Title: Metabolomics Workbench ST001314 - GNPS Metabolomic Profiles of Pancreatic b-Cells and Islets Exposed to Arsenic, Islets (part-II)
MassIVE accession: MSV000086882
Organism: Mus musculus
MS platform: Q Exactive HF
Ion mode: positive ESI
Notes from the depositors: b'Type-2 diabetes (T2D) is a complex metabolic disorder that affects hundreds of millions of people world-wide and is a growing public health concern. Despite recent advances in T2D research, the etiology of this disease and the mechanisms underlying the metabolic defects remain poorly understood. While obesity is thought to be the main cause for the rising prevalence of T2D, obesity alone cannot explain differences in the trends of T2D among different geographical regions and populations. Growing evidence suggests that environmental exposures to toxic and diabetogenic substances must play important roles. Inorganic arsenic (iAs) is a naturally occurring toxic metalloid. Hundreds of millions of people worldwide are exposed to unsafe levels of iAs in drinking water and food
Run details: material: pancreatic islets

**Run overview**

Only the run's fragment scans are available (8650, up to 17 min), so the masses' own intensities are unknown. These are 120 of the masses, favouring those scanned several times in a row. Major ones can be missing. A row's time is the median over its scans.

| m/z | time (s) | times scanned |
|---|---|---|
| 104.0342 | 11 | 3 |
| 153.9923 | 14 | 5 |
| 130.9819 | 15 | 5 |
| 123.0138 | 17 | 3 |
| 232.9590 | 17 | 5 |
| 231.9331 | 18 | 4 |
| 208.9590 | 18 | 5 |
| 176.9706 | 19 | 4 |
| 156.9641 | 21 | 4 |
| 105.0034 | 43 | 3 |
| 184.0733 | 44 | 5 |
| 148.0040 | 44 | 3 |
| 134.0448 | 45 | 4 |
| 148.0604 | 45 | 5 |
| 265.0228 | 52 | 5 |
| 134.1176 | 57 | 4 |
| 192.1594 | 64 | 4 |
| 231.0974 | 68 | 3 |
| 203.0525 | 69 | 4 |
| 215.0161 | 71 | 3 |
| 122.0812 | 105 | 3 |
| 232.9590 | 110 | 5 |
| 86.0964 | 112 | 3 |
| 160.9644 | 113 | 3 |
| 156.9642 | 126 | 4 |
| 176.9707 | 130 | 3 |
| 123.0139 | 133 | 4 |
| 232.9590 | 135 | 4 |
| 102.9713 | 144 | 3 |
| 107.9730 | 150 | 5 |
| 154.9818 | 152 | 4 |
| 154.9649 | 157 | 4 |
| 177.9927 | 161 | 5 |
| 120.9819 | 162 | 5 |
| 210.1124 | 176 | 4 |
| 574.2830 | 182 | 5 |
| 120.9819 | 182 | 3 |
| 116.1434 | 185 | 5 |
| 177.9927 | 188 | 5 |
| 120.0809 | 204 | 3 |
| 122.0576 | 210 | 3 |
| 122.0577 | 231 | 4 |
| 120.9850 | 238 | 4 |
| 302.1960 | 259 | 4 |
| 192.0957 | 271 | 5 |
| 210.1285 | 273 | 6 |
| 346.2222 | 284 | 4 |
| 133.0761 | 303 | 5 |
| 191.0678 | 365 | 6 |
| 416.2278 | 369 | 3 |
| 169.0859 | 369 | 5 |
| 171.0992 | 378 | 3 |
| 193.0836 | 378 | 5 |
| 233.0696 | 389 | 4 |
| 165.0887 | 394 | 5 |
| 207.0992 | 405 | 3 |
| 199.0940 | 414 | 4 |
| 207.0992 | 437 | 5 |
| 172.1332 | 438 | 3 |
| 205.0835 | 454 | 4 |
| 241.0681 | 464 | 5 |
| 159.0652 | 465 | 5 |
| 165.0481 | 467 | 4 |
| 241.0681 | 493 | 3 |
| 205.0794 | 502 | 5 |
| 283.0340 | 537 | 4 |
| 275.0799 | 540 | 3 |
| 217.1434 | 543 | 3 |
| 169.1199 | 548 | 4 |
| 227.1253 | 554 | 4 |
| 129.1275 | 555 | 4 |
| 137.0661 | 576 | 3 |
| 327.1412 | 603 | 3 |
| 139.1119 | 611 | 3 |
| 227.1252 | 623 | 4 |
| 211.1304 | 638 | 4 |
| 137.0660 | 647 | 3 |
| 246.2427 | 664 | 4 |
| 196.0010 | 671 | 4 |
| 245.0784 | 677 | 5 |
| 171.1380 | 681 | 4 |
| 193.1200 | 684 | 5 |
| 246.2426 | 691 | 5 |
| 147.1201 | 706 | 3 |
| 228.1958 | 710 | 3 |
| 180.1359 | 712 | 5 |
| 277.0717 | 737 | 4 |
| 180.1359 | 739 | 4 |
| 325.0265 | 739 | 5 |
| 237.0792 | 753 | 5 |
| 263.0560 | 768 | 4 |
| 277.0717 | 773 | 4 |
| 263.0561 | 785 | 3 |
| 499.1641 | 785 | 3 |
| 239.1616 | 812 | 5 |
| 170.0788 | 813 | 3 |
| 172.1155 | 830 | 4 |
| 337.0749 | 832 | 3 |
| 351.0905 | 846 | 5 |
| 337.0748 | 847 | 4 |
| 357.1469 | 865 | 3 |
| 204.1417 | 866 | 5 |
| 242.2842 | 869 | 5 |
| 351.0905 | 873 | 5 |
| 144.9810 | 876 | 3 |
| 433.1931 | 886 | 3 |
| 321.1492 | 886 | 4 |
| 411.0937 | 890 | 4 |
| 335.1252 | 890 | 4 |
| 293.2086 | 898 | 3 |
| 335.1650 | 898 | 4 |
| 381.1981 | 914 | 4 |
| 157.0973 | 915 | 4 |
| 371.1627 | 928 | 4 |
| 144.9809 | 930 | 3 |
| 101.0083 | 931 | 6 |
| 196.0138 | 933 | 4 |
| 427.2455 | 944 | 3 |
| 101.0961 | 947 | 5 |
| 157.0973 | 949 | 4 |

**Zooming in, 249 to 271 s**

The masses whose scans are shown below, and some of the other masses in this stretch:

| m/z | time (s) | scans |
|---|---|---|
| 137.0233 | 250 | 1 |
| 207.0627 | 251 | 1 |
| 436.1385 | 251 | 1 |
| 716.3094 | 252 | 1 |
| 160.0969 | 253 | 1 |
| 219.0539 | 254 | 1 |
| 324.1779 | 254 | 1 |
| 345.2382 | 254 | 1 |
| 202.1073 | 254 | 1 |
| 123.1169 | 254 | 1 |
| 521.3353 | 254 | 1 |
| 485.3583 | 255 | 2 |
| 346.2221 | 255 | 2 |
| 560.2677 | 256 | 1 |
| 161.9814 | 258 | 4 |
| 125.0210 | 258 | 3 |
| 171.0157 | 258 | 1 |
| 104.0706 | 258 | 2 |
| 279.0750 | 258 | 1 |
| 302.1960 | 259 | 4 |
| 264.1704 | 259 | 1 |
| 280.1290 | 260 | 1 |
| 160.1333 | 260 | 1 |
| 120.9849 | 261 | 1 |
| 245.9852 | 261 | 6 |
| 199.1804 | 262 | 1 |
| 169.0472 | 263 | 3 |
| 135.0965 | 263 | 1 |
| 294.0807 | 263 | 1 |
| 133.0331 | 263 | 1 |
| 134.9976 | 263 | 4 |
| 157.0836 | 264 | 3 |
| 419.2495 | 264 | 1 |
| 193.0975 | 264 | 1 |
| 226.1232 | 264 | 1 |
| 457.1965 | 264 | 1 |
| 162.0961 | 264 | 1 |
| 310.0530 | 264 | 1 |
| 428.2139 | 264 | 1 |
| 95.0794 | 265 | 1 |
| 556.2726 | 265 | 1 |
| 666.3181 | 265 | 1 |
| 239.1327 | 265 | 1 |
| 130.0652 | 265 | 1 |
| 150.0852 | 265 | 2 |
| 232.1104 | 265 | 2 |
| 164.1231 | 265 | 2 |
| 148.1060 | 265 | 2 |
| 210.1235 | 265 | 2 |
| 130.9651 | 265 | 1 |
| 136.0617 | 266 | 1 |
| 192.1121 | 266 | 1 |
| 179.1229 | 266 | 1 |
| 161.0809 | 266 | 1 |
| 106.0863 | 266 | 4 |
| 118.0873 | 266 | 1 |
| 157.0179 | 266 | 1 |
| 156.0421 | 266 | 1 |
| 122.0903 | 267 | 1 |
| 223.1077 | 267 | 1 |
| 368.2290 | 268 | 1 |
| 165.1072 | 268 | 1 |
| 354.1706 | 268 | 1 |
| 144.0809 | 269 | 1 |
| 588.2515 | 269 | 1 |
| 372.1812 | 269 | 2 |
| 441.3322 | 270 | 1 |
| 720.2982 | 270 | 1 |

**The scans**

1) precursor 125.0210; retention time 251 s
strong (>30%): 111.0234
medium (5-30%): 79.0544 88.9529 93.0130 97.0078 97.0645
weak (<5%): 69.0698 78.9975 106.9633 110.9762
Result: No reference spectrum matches. Formula: undetermined.

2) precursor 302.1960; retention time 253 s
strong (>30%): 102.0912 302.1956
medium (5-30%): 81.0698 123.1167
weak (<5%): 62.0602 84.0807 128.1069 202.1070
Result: [M+H]+ of C15H27NO5; best candidate, uncertain: CC1(C)CC(OC(=O)CCC(=O)O)CC(C)(C)N1CCO. Confidence 0.55.
Structure candidates for C15H27NO5 [M+H]+, most likely first: CC1(C)CC(OC(=O)CCC(=O)O)CC(C)(C)N1CCO (0.55) | CC1(C)CC(O)CC(C)(C)N1CCOC(=O)CCC(=O)O (0.07) | CCON1C(C)(C)CC(OC(=O)CCC(=O)O)CC1(C)C (0.03) | not listed (0.35)
Fragment ions: 62.0602 = C2H8NO+ | 81.0698 = C6H9+ | 102.0912 = C5H12NO+ | 123.1167 = C9H15+ | 128.1069 = C7H14NO+ | 302.1956 = C15H28NO5+ (precursor)

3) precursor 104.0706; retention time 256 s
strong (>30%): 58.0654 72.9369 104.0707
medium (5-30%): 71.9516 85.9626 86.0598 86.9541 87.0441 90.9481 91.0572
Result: Likely formula C4H9NO2 ([M+H]+, ion C4H10NO2+). Confidence 0.96.
Structure candidates for C4H9NO2 [M+H]+, most likely first: 2-aminobutyric acid, CCC(N)C(=O)O (0.50) | Dimethylglycine, CN(C)CC(=O)O (0.05) | not listed (0.45)
Fragment ions: 58.0654 = C3H8N+ | 86.0598 = C4H8NO+ | 87.0441 = C4H7O2+ | 104.0707 = C4H10NO2+ (precursor)

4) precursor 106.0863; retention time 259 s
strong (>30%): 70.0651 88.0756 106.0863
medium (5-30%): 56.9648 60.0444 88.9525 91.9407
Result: The ion is C4H12NO2+. Confidence 1.00. Likely class: Organonitrogen compounds. May be an in-source fragment.
Fragment ions: 60.0444 = C2H6NO+ | 70.0651 = C4H8N+ | 88.0756 = C4H10NO+ | 106.0863 = C4H12NO2+ (precursor)

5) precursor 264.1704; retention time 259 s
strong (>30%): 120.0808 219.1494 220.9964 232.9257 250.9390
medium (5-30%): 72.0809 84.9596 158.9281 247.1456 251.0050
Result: Likely formula C14H21N3O2 ([M+H]+, ion C14H22N3O2+). Some main peaks are unassigned, so the spectrum may be mixed.

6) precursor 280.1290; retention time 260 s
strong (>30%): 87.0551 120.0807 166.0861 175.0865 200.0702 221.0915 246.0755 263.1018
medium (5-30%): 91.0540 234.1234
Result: [M+H]+ of asparaginyl-phenylalanine (C13H17N3O4); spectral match. NC(=O)CC(N)C(=O)NC(Cc1ccccc1)C(=O)O.
Fragment ions: 87.0551 = C3H7N2O+ | 91.0540 = C7H7+ benzyl/tropylium | 120.0807 = C8H10N+ phenylalanine immonium | 166.0861 = C9H12NO2+ | 175.0865 = C10H11N2O+ | 200.0702 = C12H10NO2+ | 221.0915 = C11H13N2O3+ | 234.1234 = C12H16N3O2+ | 263.1018 = C13H15N2O4+

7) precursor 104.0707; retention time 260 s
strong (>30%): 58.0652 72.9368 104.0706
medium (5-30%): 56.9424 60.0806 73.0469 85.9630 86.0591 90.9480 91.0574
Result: Likely formula C4H9NO2 ([M+H]+, ion C4H10NO2+). Confidence 0.96.
Structure candidates for C4H9NO2 [M+H]+, most likely first: 2-aminobutyric acid, CCC(N)C(=O)O (0.50) | Dimethylglycine, CN(C)CC(=O)O (0.05) | not listed (0.45)
Fragment ions: 58.0652 = C3H8N+ | 60.0806 = C3H10N+ | 86.0591 = C4H8NO+ | 104.0706 = C4H10NO2+ (precursor)

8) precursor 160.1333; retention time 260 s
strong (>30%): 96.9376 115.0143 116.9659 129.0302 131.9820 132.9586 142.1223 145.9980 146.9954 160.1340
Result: Tentative composition C8H18NO2+. Some main peaks are unassigned, so the spectrum may be mixed.

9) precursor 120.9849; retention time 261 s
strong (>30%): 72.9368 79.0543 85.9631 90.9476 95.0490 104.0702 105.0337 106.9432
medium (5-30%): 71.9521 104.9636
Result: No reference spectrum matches. Formula: undetermined.

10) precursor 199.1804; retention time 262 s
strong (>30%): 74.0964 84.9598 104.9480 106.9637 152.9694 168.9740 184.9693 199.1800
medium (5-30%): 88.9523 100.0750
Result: Likely formula C11H22N2O ([M+H]+, ion C11H23N2O+). Some main peaks are unassigned, so the spectrum may be mixed.

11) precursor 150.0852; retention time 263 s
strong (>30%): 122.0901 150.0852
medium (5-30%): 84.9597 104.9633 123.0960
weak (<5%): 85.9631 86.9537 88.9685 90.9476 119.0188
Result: Reads as inorganic or metal-containing ion. A better scan would help confirm this. Confidence 0.78.

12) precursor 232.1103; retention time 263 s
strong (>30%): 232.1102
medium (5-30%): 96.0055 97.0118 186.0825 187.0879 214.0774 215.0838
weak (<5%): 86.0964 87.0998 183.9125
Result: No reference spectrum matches. Formula: undetermined. Precursor loses NH3 to 215.0838, CH3NO to 187.0879.

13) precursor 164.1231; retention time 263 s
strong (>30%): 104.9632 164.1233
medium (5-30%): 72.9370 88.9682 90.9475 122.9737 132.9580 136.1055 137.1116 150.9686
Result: Reads as inorganic or metal-containing ion. Confidence 0.80.

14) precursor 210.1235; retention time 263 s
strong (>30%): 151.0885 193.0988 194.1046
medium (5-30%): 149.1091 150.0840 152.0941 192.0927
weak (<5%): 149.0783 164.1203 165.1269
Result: Tentative composition C10H16N3O2+.

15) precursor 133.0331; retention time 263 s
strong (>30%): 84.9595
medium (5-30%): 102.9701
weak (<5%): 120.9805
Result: Reads as inorganic or metal-containing ion. Confidence 0.80.

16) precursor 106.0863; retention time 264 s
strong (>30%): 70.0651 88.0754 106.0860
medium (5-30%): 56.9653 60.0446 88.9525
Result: The ion is C4H12NO2+. Confidence 1.00. Likely class: Organonitrogen compounds. May be an in-source fragment.
Fragment ions: 60.0446 = C2H6NO+ | 70.0651 = C4H8N+ | 88.0754 = C4H10NO+ | 106.0860 = C4H12NO2+ (precursor)

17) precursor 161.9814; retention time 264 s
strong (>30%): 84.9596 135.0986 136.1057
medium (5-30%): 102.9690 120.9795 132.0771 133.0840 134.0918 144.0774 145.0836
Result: Reads as metal adduct ion. Confidence 0.52.

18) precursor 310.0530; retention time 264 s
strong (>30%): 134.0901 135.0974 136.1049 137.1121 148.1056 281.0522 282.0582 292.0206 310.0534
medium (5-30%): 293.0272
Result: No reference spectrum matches. Formula: undetermined. Precursor loses NH3 to 293.0272, CO to 282.0582.

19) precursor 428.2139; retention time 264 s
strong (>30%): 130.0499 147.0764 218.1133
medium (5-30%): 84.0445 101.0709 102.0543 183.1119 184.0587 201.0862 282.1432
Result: Likely formula C18H29N5O7 ([M+H]+, ion C18H30N5O7+). Confidence 1.00.
Structure candidates for C18H29N5O7 [M+H]+, most likely first: CC(NC(=O)C(NC(=O)C1CCC(=O)N1)C(C)C)C(=O)NC(CCC(N)=O)C(=O)O (in silico) (0.14) | not listed (0.86)
Fragment ions: 84.0445 = C4H6NO+ | 101.0709 = C4H9N2O+ | 102.0543 = C4H8NO2+ | 130.0499 = C5H8NO3+ | 147.0764 = C5H11N2O3+ | 183.1119 = C9H15N2O2+ | 201.0862 = C8H13N2O4+ | 218.1133 = C8H16N3O4+

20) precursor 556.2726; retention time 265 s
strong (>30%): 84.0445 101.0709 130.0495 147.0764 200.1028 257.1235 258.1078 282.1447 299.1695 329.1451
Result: Likely formula C23H37N7O9 ([M+H]+, ion C23H38N7O9+). Confidence 1.00.
Structure candidates for C23H37N7O9 [M+H]+, most likely first: CC(NC(=O)C(NC(=O)C1CCC(=O)N1)C(C)C)C(=O)NC(CCC(N)=O)C(=O)NC(CCC(N)=O)C(=O)O (in silico) (0.18) | not listed (0.82)
Fragment ions: 84.0445 = C4H6NO+ | 101.0709 = C4H9N2O+ | 130.0495 = C5H8NO3+ | 147.0764 = C5H11N2O3+ | 200.1028 = C8H14N3O3+ | 258.1078 = C10H16N3O5+ | 282.1447 = C13H20N3O4+ | 299.1695 = C12H27O8+ | 329.1451 = C13H21N4O6+

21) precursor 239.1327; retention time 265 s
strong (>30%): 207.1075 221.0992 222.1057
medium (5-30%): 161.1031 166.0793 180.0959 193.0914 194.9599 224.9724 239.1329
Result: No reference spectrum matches. Formula: undetermined. Precursor loses NH3 to 222.1057, CH4O to 207.1075, C2H6O to 193.0914.

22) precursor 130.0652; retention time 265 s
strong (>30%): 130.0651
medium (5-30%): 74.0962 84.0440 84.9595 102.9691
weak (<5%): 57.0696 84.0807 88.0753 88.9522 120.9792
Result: Tentative composition C9H8N+. The call may need more than this one scan.

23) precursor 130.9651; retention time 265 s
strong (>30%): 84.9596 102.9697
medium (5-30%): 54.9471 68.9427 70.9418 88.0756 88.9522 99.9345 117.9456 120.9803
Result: Reads as inorganic or metal-containing ion. Confidence 0.80.

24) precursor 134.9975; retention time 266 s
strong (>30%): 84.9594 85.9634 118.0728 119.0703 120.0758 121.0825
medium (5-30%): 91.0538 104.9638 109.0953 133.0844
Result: Reads as inorganic or metal-containing ion. A better scan would help confirm this. Confidence 0.78.

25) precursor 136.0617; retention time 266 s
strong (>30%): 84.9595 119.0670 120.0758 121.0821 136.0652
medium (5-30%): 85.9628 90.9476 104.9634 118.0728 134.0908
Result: Tentative composition C5H6N5+.

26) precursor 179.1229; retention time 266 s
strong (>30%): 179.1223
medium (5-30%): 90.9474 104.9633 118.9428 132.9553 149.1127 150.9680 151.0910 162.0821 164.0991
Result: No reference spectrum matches. Formula: undetermined. Precursor loses C2H4 to 151.0910, CH2O to 149.1127.

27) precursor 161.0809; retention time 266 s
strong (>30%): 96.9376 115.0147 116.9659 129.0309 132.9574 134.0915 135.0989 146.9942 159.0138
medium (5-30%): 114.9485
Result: Likely formula C7H12O4 ([M+H]+, ion C7H13O4+). Some main peaks are unassigned, so the spectrum may be mixed.

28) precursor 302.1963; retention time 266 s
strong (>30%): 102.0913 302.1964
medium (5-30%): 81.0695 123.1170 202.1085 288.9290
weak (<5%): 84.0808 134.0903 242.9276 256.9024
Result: Likely formula C15H27NO5 ([M+H]+, ion C15H28NO5+). A better scan would help confirm this. Confidence 0.93.
Fragment ions: 81.0695 = C6H9+ | 84.0808 = C5H10N+ | 102.0913 = C5H12NO+ | 123.1170 = C9H15+ | 302.1964 = C15H28NO5+ (precursor)

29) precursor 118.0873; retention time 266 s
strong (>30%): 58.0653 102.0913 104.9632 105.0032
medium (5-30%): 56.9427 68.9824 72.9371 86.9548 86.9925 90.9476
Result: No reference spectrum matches. Formula: undetermined. Precursor loses C2H4O2 to 58.0653.

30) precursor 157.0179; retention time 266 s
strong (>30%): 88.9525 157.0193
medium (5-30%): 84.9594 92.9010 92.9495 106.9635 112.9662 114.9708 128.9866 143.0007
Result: Reads as inorganic or metal-containing ion. Confidence 0.80.

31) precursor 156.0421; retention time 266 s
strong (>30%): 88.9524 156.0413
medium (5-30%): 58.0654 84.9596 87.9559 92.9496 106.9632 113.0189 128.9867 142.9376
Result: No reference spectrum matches. Formula: undetermined. Precursor loses H3PO4 to 58.0654.

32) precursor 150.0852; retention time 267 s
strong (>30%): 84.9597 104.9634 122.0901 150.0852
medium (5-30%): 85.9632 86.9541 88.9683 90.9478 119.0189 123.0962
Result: Reads as inorganic or metal-containing ion. A better scan would help confirm this. Confidence 0.78.

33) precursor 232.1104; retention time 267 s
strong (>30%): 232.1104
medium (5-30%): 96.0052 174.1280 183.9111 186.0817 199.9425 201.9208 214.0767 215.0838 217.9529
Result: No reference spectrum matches. Formula: undetermined. Precursor loses NH3 to 215.0838.

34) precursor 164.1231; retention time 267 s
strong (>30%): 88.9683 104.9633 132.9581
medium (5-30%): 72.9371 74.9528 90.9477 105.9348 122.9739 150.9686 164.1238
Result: Reads as inorganic or metal-containing ion. Confidence 0.80.

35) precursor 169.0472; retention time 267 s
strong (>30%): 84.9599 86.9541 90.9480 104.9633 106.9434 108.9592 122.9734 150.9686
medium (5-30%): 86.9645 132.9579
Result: Reads as inorganic or metal-containing ion. Confidence 0.80.

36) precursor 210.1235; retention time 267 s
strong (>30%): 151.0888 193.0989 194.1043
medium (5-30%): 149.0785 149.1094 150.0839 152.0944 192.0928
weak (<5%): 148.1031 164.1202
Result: Tentative composition C10H16N3O2+.

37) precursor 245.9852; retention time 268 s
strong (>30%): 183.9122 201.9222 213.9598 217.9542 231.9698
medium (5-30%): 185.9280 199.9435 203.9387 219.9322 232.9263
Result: Reads as inorganic or metal-containing ion. Confidence 0.80.

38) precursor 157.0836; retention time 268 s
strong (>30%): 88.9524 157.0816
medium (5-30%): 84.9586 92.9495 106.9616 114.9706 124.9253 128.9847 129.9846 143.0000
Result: Reads as inorganic or metal-containing ion. A better scan would help confirm this. Confidence 0.78.

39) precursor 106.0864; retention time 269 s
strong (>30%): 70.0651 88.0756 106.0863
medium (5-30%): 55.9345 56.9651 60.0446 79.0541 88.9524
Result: Likely Diethanolamine, OCCNCCO (C4H11NO2, [M+H]+). Confidence 0.89.
Structure candidates for C4H11NO2 [M+H]+, most likely first: Diethanolamine, OCCNCCO (0.89) | not listed (0.11)
Fragment ions: 60.0446 = C2H6NO+ | 70.0651 = C4H8N+ | 88.0756 = C4H10NO+ | 106.0863 = C4H12NO2+ (precursor)

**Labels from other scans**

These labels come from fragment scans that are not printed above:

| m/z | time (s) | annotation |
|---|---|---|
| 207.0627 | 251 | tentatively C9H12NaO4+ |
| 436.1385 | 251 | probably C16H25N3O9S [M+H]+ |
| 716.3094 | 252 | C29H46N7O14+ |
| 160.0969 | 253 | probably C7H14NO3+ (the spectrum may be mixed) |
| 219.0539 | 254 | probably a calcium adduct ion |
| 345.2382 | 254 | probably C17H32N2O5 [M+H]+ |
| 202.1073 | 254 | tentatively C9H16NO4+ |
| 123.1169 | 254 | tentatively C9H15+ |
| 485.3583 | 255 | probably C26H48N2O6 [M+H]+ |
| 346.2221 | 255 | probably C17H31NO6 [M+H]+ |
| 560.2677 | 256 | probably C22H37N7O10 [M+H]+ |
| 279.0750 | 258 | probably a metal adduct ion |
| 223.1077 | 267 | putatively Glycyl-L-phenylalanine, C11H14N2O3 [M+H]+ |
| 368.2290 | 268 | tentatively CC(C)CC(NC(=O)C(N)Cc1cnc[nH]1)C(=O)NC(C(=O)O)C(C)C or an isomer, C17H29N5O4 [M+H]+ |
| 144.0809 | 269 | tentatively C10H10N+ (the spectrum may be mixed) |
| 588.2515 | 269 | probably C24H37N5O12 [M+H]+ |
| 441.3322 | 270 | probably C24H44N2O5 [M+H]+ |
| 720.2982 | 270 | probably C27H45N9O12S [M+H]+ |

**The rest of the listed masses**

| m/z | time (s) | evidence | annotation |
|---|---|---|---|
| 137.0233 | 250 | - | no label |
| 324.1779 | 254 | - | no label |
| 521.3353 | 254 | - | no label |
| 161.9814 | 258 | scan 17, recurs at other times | probably a metal adduct ion (perhaps background, or a peak's tail) |
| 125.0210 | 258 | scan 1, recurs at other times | no label (perhaps background, or a peak's tail) |
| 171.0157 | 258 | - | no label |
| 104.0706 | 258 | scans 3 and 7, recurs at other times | probably C4H9NO2 [M+H]+ (perhaps background, or a peak's tail) |
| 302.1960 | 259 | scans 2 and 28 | tentatively CC1(C)CC(OC(=O)CCC(=O)O)CC(C)(C)N1CCO, C15H27NO5 [M+H]+, usually a lab contaminant |
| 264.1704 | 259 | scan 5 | probably C14H21N3O2 [M+H]+ (the spectrum may be mixed) |
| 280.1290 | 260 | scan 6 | putatively asparaginyl-phenylalanine, C13H17N3O4 [M+H]+ |
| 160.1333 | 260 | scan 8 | tentatively C8H18NO2+ (the spectrum may be mixed) |
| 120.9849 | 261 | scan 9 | no label |
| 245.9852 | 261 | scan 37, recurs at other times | probably an inorganic or metal-containing ion (perhaps background, or a peak's tail) |
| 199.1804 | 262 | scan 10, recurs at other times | probably C11H22N2O [M+H]+ (the spectrum may be mixed) (perhaps background, or a peak's tail) |
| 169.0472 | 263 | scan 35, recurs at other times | probably an inorganic or metal-containing ion (perhaps background, or a peak's tail) |
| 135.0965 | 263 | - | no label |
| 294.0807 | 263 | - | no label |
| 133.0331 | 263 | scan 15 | probably an inorganic or metal-containing ion |
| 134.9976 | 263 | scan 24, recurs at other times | probably an inorganic or metal-containing ion (perhaps background, or a peak's tail) |
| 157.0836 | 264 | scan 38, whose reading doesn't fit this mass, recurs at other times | no label (perhaps background, or a peak's tail) |
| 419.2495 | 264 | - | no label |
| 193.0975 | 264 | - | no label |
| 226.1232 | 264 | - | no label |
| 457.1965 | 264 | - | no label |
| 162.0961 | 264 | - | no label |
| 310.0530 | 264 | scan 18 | no label |
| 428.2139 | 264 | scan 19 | probably C18H29N5O7 [M+H]+ |
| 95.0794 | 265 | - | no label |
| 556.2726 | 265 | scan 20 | probably C23H37N7O9 [M+H]+ |
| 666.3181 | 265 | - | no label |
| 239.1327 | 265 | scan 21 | no label |
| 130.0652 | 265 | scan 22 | tentatively C9H8N+ |
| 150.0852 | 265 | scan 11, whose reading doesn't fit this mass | no label |
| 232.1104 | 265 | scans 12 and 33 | no label |
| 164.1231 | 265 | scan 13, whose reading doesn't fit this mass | no label |
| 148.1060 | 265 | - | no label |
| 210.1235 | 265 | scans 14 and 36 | tentatively C10H16N3O2+ |
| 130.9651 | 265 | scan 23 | probably an inorganic or metal-containing ion |
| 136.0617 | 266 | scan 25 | tentatively C5H6N5+ |
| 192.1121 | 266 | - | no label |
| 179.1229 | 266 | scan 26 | no label |
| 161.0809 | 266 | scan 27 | probably C7H12O4 [M+H]+ (the spectrum may be mixed) |
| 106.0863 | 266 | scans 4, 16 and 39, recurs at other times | likely Diethanolamine, C4H11NO2 [M+H]+, usually a lab contaminant (perhaps background, or a peak's tail) |
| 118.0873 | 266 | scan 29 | no label |
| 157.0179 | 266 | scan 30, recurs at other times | probably an inorganic or metal-containing ion (perhaps background, or a peak's tail) |
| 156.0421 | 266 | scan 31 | no label |
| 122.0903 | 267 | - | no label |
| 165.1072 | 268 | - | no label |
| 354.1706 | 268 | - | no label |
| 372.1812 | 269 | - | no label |